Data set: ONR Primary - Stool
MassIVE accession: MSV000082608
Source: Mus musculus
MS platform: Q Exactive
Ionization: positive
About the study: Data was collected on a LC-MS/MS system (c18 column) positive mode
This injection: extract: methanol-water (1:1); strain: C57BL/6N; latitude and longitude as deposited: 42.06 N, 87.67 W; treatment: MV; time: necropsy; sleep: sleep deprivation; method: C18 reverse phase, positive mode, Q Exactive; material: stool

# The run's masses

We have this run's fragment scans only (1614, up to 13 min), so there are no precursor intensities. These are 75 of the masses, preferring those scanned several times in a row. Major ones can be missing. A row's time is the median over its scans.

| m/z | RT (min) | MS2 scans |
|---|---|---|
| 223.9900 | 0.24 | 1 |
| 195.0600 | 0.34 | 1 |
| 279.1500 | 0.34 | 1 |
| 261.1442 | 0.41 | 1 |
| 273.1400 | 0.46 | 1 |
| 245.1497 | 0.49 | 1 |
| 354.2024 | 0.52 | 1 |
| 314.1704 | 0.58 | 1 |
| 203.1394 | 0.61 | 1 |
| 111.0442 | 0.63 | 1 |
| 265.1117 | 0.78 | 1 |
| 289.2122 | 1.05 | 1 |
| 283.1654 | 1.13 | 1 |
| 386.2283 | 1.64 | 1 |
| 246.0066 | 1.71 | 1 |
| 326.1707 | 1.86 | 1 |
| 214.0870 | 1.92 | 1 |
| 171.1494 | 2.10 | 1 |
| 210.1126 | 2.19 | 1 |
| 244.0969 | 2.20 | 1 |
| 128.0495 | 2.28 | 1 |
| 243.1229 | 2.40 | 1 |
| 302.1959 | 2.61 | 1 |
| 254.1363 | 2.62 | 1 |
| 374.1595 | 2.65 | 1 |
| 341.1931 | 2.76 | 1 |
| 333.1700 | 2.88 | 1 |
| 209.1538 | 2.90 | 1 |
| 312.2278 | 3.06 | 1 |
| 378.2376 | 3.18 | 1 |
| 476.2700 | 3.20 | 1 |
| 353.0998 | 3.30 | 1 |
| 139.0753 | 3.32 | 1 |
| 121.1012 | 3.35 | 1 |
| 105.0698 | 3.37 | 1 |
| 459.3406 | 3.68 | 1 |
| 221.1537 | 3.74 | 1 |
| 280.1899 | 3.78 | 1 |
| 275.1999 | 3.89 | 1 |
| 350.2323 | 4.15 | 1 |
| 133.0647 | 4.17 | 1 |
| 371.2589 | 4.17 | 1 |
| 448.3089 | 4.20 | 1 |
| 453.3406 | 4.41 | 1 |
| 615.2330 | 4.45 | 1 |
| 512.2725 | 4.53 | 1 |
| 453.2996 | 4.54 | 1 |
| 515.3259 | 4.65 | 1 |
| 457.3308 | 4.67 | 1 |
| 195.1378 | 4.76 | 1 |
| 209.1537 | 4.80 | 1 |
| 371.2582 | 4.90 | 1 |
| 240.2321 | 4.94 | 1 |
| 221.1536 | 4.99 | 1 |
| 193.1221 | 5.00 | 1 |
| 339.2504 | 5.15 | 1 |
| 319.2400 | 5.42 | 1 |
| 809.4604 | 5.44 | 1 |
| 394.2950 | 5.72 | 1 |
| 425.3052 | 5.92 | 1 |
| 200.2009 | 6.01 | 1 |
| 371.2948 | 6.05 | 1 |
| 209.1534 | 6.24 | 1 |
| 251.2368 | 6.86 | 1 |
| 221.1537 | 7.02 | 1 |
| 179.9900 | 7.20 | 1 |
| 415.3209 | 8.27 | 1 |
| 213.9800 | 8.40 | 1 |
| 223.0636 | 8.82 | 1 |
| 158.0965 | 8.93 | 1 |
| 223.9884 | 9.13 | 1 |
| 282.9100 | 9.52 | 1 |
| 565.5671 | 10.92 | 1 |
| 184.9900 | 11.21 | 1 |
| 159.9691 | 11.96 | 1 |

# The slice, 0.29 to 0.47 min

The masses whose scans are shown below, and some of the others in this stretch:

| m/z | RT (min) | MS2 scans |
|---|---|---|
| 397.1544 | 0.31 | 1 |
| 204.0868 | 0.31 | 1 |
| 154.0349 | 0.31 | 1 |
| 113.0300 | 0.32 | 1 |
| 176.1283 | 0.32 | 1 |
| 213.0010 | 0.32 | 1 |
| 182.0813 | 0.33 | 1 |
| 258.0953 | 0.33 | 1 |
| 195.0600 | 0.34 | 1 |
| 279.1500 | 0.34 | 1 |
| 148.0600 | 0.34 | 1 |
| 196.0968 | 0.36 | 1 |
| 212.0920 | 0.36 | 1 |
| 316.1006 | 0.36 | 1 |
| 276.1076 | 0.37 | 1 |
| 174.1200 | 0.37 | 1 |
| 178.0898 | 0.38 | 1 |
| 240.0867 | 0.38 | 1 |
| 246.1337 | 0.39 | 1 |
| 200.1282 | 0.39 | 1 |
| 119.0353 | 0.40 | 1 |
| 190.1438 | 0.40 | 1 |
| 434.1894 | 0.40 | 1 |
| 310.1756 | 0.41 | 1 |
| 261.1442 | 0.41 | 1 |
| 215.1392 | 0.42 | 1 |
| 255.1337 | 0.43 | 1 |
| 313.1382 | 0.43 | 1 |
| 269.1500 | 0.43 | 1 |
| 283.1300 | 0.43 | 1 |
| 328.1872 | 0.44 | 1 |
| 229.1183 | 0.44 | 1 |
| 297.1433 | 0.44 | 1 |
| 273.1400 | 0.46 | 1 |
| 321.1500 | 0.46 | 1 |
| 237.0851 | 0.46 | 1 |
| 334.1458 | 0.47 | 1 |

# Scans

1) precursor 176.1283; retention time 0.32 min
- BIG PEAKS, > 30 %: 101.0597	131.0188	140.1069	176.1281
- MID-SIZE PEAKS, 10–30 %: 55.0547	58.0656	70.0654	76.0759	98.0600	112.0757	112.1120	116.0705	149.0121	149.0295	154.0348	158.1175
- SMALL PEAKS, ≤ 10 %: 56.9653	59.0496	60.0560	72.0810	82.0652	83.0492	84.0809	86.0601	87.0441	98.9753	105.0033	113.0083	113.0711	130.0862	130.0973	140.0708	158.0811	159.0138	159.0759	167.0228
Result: The ion is C8H18NO3+. (p = 1.00).
Peak assignments:
  m/z 176.1281 C8H18NO3+ precursor
  m/z 158.1175 C8H16NO2+ (H2O lost)
  m/z 140.1069 C8H14NO+ (2 H2O lost)
  m/z 130.0862 C6H12NO2+ (C2H6O lost)
  m/z 116.0705 C5H10NO2+ (C3H8O lost)
  m/z 112.1120 C7H14N+ (CH2O2 + H2O lost)
  m/z 112.0757 C6H10NO+
  m/z 101.0597 C5H9O2+ (C3H9NO lost)
  m/z 98.0600 C5H8NO+
  m/z 87.0441 C4H7O2+ (C4H11NO lost)
  m/z 86.0601 C4H8NO+ (C4H10O2 lost)
  m/z 84.0809 C5H10N+ (C3H8O3 lost)
  m/z 83.0492 C5H7O+
  m/z 82.0652 C5H8N+
  m/z 76.0759 C3H10NO+ (C5H8O2 lost)
  m/z 72.0810 C4H10N+ (C4H8O3 lost)
  m/z 70.0654 C4H8N+ (C4H10O3 lost)
  m/z 59.0496 C3H7O+ (C5H11NO2 lost)
  m/z 58.0656 C3H8N+ (C5H10O3 lost)
  m/z 55.0547 C4H7+ (C4H11NO3 lost)

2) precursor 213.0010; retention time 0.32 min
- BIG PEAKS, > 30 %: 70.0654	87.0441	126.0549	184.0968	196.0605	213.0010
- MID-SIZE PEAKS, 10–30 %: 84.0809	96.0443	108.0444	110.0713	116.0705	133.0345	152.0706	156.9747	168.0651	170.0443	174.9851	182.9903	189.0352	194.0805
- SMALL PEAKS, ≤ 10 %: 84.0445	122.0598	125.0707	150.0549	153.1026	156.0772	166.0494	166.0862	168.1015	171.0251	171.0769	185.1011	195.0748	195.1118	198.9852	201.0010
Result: Losses from the precursor: CH2O to 182.9903, HPO3 to 133.0345.

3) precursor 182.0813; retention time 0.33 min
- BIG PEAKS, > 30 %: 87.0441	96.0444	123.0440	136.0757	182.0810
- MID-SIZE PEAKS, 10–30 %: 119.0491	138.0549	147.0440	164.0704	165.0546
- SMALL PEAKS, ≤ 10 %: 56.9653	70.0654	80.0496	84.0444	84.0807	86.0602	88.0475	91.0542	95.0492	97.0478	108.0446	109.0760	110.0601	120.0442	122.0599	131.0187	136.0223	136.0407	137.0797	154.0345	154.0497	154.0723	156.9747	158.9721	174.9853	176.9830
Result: [M+H]+ of C9H11NO3; best candidate, uncertain: Tyrosine, NC(Cc1ccc(O)cc1)C(=O)O. (p = 0.65).
Peak assignments:
  m/z 182.0810 C9H12NO3+ precursor
  m/z 165.0546 C9H9O3+ (NH3 lost)
  m/z 164.0704 C9H10NO2+ (H2O lost)
  m/z 147.0440 C9H7O2+ (H2O + NH3 lost)
  m/z 138.0549 C7H8NO2+ (C2H4O lost)
  m/z 136.0757 C8H10NO+ (CH2O2 lost)
  m/z 123.0440 C7H7O2+ (C2H5NO lost)
  m/z 119.0491 C8H7O+ (CH5NO2 lost)
  m/z 96.0444 C5H6NO+ (C4H6O2 lost)
  m/z 91.0542 C7H7+ (C2H5NO3 lost)
  m/z 87.0441 C4H7O2+ (C5H5NO lost)
Chance of each structure for C9H11NO3 [M+H]+:
  Tyrosine, NC(Cc1ccc(O)cc1)C(=O)O (0.65)
  none of these (0.35)

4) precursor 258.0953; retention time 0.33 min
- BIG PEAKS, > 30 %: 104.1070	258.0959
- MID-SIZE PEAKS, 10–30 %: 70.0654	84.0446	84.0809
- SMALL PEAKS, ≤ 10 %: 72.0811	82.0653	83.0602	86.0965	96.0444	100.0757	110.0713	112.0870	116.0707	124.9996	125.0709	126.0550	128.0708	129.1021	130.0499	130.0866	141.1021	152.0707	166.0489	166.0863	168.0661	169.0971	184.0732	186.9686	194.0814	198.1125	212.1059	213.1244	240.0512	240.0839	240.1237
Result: Tentative composition C9H17NNaO6+. Another ion of the same compound would help confirm this. (p = 0.88).
Peak assignments:
  m/z 258.0959 C9H17NNaO6+ precursor
  m/z 240.0839 C9H15NNaO5+ (H2O lost)
  m/z 168.0661 C8H10NO3+
  m/z 166.0863 C9H12NO2+
  m/z 166.0489 C8H8NO3+
  m/z 152.0707 C8H10NO2+
  m/z 130.0866 C6H12NO2+ (C3H5NaO4 lost)
  m/z 130.0499 C5H8NO3+ (C4H9NaO3 lost)
  m/z 128.0708 C6H10NO2+ (C3H7NaO4 lost)
  m/z 126.0550 C6H8NO2+
  m/z 116.0707 C5H10NO2+ (C4H7NaO4 lost)
  m/z 104.1070 C5H14NO+ (C4H3NaO5 lost)
  m/z 100.0757 C5H10NO+ (C4H7NaO5 lost)
  m/z 96.0444 C5H6NO+
  m/z 86.0965 C5H12N+ (C4H5NaO6 lost)
  m/z 84.0809 C5H10N+ (C4H7NaO6 lost)
  m/z 84.0446 C4H6NO+ (C5H11NaO5 lost)
  m/z 82.0653 C5H8N+ (C4H9NaO6 lost)
  m/z 72.0811 C4H10N+ (C5H7NaO6 lost)
  m/z 70.0654 C4H8N+ (C5H9NaO6 lost)

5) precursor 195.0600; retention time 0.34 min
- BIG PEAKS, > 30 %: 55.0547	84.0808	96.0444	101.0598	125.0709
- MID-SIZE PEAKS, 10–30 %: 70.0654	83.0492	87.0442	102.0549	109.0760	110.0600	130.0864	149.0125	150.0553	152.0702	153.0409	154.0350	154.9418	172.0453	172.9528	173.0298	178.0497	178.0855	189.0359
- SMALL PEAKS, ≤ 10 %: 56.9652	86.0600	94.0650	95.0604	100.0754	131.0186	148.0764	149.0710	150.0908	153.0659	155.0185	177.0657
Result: Low-mass fragments fit 110.0600 C6H8NO+, 109.0760 C6H9N2+, 96.0444 C5H6NO+, 95.0604 C5H7N2+, 94.0650 C6H8N+, 83.0492 C5H7O+, 70.0654 C4H8N+, 55.0547 C4H7+. Commonly read as 70.0654 (proline immonium), though other structures fit.

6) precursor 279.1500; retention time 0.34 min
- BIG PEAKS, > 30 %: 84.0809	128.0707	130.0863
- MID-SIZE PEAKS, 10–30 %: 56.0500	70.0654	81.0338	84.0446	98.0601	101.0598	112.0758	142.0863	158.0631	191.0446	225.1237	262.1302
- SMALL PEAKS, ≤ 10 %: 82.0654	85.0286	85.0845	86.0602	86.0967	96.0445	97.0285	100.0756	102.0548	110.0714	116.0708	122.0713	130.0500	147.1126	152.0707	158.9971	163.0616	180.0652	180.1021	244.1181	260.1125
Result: Low-mass fragments fit 147.1126 C6H15N2O2+, 142.0863 C7H12NO2+, 130.0863 C6H12NO2+, 130.0500 C5H8NO3+, 128.0707 C6H10NO2+, 116.0708 C5H10NO2+, 112.0758 C6H10NO+, 102.0548 C4H8NO2+, 98.0601 C5H8NO+, 96.0445 C5H6NO+, 86.0967 C5H12N+, 86.0602 C4H8NO+, 84.0809 C5H10N+, 84.0446 C4H6NO+, 82.0654 C5H8N+, 81.0338 C5H5O+, 70.0654 C4H8N+, 56.0500 C3H6N+. Commonly read as 84.0809 (lysine or pipecolate immonium), 70.0654 (proline immonium), though other structures fit.

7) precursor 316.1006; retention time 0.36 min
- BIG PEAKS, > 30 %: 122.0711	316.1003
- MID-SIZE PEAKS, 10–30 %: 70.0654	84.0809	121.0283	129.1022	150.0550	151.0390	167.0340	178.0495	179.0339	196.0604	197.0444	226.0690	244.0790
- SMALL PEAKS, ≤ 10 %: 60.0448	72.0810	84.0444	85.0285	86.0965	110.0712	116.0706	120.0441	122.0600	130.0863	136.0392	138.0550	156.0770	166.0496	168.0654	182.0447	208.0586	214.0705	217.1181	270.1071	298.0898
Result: Losses from the precursor: H2O to 298.0898. Low-mass fragments fit 138.0550 C7H8NO2+, 130.0863 C6H12NO2+, 129.1022 C6H13N2O+, 122.0711 C6H8N3+, 122.0600 C7H8NO+, 116.0706 C5H10NO2+, 110.0712 C5H8N3+, 86.0965 C5H12N+, 85.0285 C4H5O2+, 84.0809 C5H10N+, 84.0444 C4H6NO+, 72.0810 C4H10N+, 70.0654 C4H8N+, 60.0448 C2H6NO+. Commonly read as 110.0712 (histidine immonium), 86.0965 (leucine or isoleucine immonium), 84.0809 (lysine or pipecolate immonium), though other structures fit.

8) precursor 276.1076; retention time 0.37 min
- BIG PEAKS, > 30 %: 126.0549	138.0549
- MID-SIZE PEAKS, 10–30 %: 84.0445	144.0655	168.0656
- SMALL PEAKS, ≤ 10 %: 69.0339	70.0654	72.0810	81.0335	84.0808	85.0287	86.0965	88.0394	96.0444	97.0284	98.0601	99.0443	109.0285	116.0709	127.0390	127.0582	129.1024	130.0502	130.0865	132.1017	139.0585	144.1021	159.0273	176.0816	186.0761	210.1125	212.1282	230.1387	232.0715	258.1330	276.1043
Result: Likely N-Acetylmuramic Acid, CC(=O)NC1C(O)OC(CO)C(O)C1OC(C)C(=O)O (C11H19NO8, [M+H-H2O]+). (p = 0.72). Class: Organooxygen compounds.
Peak assignments:
  m/z 186.0761 C8H12NO4+ (C3H6O3 lost)
  m/z 168.0656 C8H10NO3+ (C3H8O4 lost)
  m/z 144.0655 C6H10NO3+ (C5H8O4 lost)
  m/z 138.0549 C7H8NO2+ (C4H10O5 lost)
  m/z 126.0549 C6H8NO2+ (C5H10O5 lost)
  m/z 98.0601 C5H8NO+ (C6H10O6 lost)
  m/z 96.0444 C5H6NO+ (C6H12O6 lost)
  m/z 84.0808 C5H10N+ (C6H8O7 lost)
  m/z 84.0445 C4H6NO+ (C7H12O6 lost)
Chance of each structure:
  N-Acetylmuramic Acid, CC(=O)NC1C(O)OC(CO)C(O)C1OC(C)C(=O)O as [M+H-H2O]+ (0.72)
  CC(O)=NC1C2OCC(O2)C(O)C1OC(C)C(=O)O as [M+H]+ (0.17)
  none of these (0.11)

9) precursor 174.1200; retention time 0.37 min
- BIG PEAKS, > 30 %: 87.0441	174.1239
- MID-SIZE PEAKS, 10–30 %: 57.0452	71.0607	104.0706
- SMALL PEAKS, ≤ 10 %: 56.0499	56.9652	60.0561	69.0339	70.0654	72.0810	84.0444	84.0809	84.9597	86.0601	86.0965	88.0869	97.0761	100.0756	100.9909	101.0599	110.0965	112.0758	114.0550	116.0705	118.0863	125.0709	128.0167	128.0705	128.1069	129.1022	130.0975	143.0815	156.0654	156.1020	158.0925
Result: Not annotated.

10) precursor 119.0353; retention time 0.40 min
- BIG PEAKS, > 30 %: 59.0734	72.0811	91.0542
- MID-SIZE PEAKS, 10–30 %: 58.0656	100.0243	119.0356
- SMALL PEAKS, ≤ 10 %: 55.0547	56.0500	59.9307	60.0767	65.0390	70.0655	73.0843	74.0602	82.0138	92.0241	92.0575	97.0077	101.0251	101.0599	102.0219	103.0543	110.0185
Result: The ion is C5H3N4+. Another ion of the same compound would help confirm this.

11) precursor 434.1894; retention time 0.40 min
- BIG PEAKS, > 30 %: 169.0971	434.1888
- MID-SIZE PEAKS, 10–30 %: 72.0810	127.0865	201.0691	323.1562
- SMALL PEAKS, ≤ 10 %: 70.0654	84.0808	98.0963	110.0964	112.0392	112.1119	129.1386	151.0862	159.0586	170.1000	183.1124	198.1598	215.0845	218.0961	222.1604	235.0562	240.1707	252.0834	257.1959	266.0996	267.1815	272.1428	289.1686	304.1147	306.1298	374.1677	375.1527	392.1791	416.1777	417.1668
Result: C17H32N5O4S2+; most likely C17H31N5O4S2 as [M+H]+. No structure assigned. (p = 0.87). Class: Carboxylic acids and derivatives.
Peak assignments:
  m/z 434.1888 C17H32N5O4S2+ precursor
  m/z 416.1777 C17H30N5O3S2+ (H2O lost)
  m/z 392.1791 C15H30N5O3S2+ (C2H2O lost)
  m/z 375.1527 C15H27N4O3S2+ (C2H5NO lost)
  m/z 374.1677 C15H28N5O2S2+ (C2H4O2 lost)
  m/z 323.1562 C12H27N4O2S2+ (C5H5NO2 lost)
  m/z 306.1298 C12H24N3O2S2+ (C5H8N2O2 lost)
  m/z 304.1147 C12H22N3O2S2+ (C5H10N2O2 lost)
  m/z 289.1686 C12H25N4O2S+ (C5H7NO2S lost)
  m/z 272.1428 C12H22N3O2S+ (C5H10N2O2S lost)
  m/z 267.1815 C13H23N4O2+ (C4H9NO2S2 lost)
  m/z 266.0996 C9H20N3O2S2+ (C8H12N2O2 lost)
  m/z 257.1959 C12H25N4O2+ (C5H7NO2S2 lost)
  m/z 240.1707 C12H22N3O2+ (C5H10N2O2S2 lost)
  m/z 235.0562 C8H15N2O2S2+ (C9H17N3O2 lost)
  m/z 222.1604 C12H20N3O+
  m/z 198.1598 C10H20N3O+
  m/z 183.1124 C9H15N2O2+
  m/z 169.0971 C8H13N2O2+
  m/z 159.0586 C6H11N2OS+
  m/z 151.0862 C8H11N2O+
  m/z 129.1386 C7H17N2+
  m/z 127.0865 C6H11N2O+
  m/z 112.1119 C7H14N+
  m/z 112.0392 C5H6NO2+
  m/z 110.0964 C7H12N+
  m/z 98.0963 C6H12N+
  m/z 84.0808 C5H10N+
  m/z 72.0810 C4H10N+
  m/z 70.0654 C4H8N+

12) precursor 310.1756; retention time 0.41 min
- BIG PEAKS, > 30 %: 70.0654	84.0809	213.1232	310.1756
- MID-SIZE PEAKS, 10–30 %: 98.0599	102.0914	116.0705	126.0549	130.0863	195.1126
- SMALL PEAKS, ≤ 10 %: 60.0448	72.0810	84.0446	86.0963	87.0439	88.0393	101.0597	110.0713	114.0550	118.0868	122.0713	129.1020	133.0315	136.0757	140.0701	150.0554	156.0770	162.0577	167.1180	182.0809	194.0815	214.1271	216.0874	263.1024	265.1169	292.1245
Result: Likely Pro-Pro-Pro, O=C(O)C1CCCN1C(=O)C1CCCN1C(=O)C1CCCN1 or a close isomer (C15H23N3O4, [M+H]+). (p = 0.76).
Peak assignments:
  m/z 310.1756 C15H24N3O4+ precursor
  m/z 213.1232 C10H17N2O3+ (C5H7NO lost)
  m/z 195.1126 C10H15N2O2+ (C5H9NO2 lost)
  m/z 167.1180 C9H15N2O+ (C6H9NO3 lost)
  m/z 150.0554 C8H8NO2+ (C7H16N2O2 lost)
  m/z 130.0863 C6H12NO2+ (C9H12N2O2 lost)
  m/z 129.1020 C6H13N2O+ (C9H11NO3 lost)
  m/z 126.0549 C6H8NO2+ (C9H16N2O2 lost)
  m/z 122.0713 C6H8N3+ (C9H16O4 lost)
  m/z 116.0705 C5H10NO2+ (C10H14N2O2 lost)
  m/z 114.0550 C5H8NO2+ (C10H16N2O2 lost)
  m/z 110.0713 C5H8N3+
  m/z 102.0914 C5H12NO+
  m/z 98.0599 C5H8NO+
  m/z 88.0393 C3H6NO2+
  m/z 84.0809 C5H10N+
  m/z 70.0654 C4H8N+

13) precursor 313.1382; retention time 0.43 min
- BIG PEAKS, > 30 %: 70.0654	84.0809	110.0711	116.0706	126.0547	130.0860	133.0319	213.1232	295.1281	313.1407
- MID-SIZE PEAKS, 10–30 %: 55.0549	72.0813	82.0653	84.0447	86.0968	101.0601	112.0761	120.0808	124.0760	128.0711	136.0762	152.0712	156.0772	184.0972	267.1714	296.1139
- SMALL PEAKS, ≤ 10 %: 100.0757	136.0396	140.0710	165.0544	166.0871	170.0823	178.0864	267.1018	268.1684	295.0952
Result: Tentative composition C14H21N2O6+. (p = 0.68).
Peak assignments:
  m/z 313.1407 C14H21N2O6+ precursor
  m/z 296.1139 C14H18NO6+ (NH3 lost)
  m/z 295.1281 C14H19N2O5+ (H2O lost)
  m/z 213.1232 C10H17N2O3+ (C4H4O3 lost)
  m/z 184.0972 C9H14NO3+ (C5H7NO3 lost)
  m/z 178.0864 C10H12NO2+ (C4H9NO4 lost)
  m/z 166.0871 C9H12NO2+ (C5H9NO4 lost)
  m/z 165.0544 C9H9O3+ (C5H12N2O3 lost)
  m/z 152.0712 C8H10NO2+ (C6H11NO4 lost)
  m/z 140.0710 C7H10NO2+ (C7H11NO4 lost)
  m/z 136.0762 C8H10NO+ (C6H11NO5 lost)
  m/z 136.0396 C7H6NO2+ (C7H15NO4 lost)
  m/z 130.0860 C6H12NO2+ (C8H9NO4 lost)
  m/z 128.0711 C6H10NO2+ (C8H11NO4 lost)
  m/z 126.0547 C6H8NO2+ (C8H13NO4 lost)
  m/z 124.0760 C7H10NO+ (C7H11NO5 lost)
  m/z 120.0808 C8H10N+ (C6H11NO6 lost)
  m/z 116.0706 C5H10NO2+ (C9H11NO4 lost)
  m/z 101.0601 C5H9O2+
  m/z 100.0757 C5H10NO+
  m/z 86.0968 C5H12N+
  m/z 84.0809 C5H10N+
  m/z 84.0447 C4H6NO+
  m/z 82.0653 C5H8N+
  m/z 72.0813 C4H10N+
  m/z 70.0654 C4H8N+
  m/z 55.0549 C4H7+
Chance of each structure for C14H20N2O6 [M+H]+:
  O=C(O)CCC(=O)N1CCCC1C(=O)N1CCCC1C(=O)O (in silico) (0.12)
  none of these (0.88)

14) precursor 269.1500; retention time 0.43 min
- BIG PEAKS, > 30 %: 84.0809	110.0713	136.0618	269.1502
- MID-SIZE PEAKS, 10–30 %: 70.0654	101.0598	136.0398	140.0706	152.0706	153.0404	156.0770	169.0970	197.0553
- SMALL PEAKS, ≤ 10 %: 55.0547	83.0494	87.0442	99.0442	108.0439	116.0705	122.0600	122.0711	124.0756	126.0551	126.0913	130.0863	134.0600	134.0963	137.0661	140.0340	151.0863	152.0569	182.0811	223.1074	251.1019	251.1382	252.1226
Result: Tentative composition C13H21N2O4+. Another ion of the same compound would help confirm this.

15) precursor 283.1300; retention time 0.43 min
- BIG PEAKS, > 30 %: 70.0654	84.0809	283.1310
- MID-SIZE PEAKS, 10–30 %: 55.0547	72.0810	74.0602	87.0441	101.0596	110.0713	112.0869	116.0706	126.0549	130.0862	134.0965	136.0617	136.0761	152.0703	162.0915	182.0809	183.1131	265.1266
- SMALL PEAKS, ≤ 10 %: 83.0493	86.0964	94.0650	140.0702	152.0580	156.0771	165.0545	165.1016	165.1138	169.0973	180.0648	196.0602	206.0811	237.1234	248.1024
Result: Low-mass fragments fit 169.0973 C8H13N2O2+, 136.0761 C8H10NO+, 134.0965 C9H12N+, 126.0549 C6H8NO2+, 116.0706 C5H10NO2+, 112.0869 C5H10N3+, 110.0713 C5H8N3+, 94.0650 C6H8N+, 87.0441 C4H7O2+, 86.0964 C5H12N+, 84.0809 C5H10N+, 83.0493 C5H7O+, 74.0602 C3H8NO+, 72.0810 C4H10N+, 70.0654 C4H8N+, 55.0547 C4H7+. Commonly read as 136.0761 (tyrosine immonium), 110.0713 (histidine immonium), 84.0809 (lysine or pipecolate immonium), though other structures fit. Formula candidates: C13H19N2O5+ 0.20.

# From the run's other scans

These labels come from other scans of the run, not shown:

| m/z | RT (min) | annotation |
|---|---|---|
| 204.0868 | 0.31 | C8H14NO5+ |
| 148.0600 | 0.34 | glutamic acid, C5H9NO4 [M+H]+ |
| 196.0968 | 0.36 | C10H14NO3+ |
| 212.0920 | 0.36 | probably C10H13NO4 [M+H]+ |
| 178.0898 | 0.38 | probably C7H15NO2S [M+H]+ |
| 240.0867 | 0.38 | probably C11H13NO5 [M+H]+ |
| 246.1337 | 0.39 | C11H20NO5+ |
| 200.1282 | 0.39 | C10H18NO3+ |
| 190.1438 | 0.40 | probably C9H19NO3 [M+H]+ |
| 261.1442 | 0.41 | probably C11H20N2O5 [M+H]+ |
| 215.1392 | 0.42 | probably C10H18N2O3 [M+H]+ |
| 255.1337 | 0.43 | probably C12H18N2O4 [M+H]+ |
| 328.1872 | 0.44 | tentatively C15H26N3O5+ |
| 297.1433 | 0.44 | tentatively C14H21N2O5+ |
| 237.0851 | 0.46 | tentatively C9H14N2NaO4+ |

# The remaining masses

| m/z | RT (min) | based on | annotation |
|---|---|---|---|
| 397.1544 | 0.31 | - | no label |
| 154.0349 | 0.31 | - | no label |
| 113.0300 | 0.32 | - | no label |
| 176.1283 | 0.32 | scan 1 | C8H18NO3+ |
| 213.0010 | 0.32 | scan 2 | no label |
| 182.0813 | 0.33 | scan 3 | tentatively Tyrosine, C9H11NO3 [M+H]+ |
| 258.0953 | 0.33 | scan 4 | tentatively C9H17NNaO6+ |
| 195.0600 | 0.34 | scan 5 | no label |
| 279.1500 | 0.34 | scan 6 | no label |
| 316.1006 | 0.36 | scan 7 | no label |
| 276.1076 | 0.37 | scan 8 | likely N-Acetylmuramic Acid, C11H19NO8 [M+H-H2O]+ |
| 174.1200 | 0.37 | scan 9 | no label |
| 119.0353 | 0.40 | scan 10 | probably C5H3N4+ |
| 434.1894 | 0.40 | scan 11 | probably C17H31N5O4S2 [M+H]+ |
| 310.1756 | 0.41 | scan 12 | likely Pro-Pro-Pro or an isomer, C15H23N3O4 [M+H]+ |
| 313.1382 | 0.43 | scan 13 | tentatively C14H21N2O6+ |
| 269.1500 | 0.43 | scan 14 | tentatively C13H21N2O4+ |
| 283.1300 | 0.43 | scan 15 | no label |
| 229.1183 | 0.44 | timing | probably [M+NH4]+ of the molecule that gives 212.0920 (C10H13NO4) |
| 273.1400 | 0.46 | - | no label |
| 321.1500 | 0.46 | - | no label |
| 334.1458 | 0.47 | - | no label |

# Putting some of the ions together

- At 0.36 min, 2 masses probably come from one molecule, C10H13NO4: 212.0920 [M+H]+ and 229.1183 [M+NH4]+.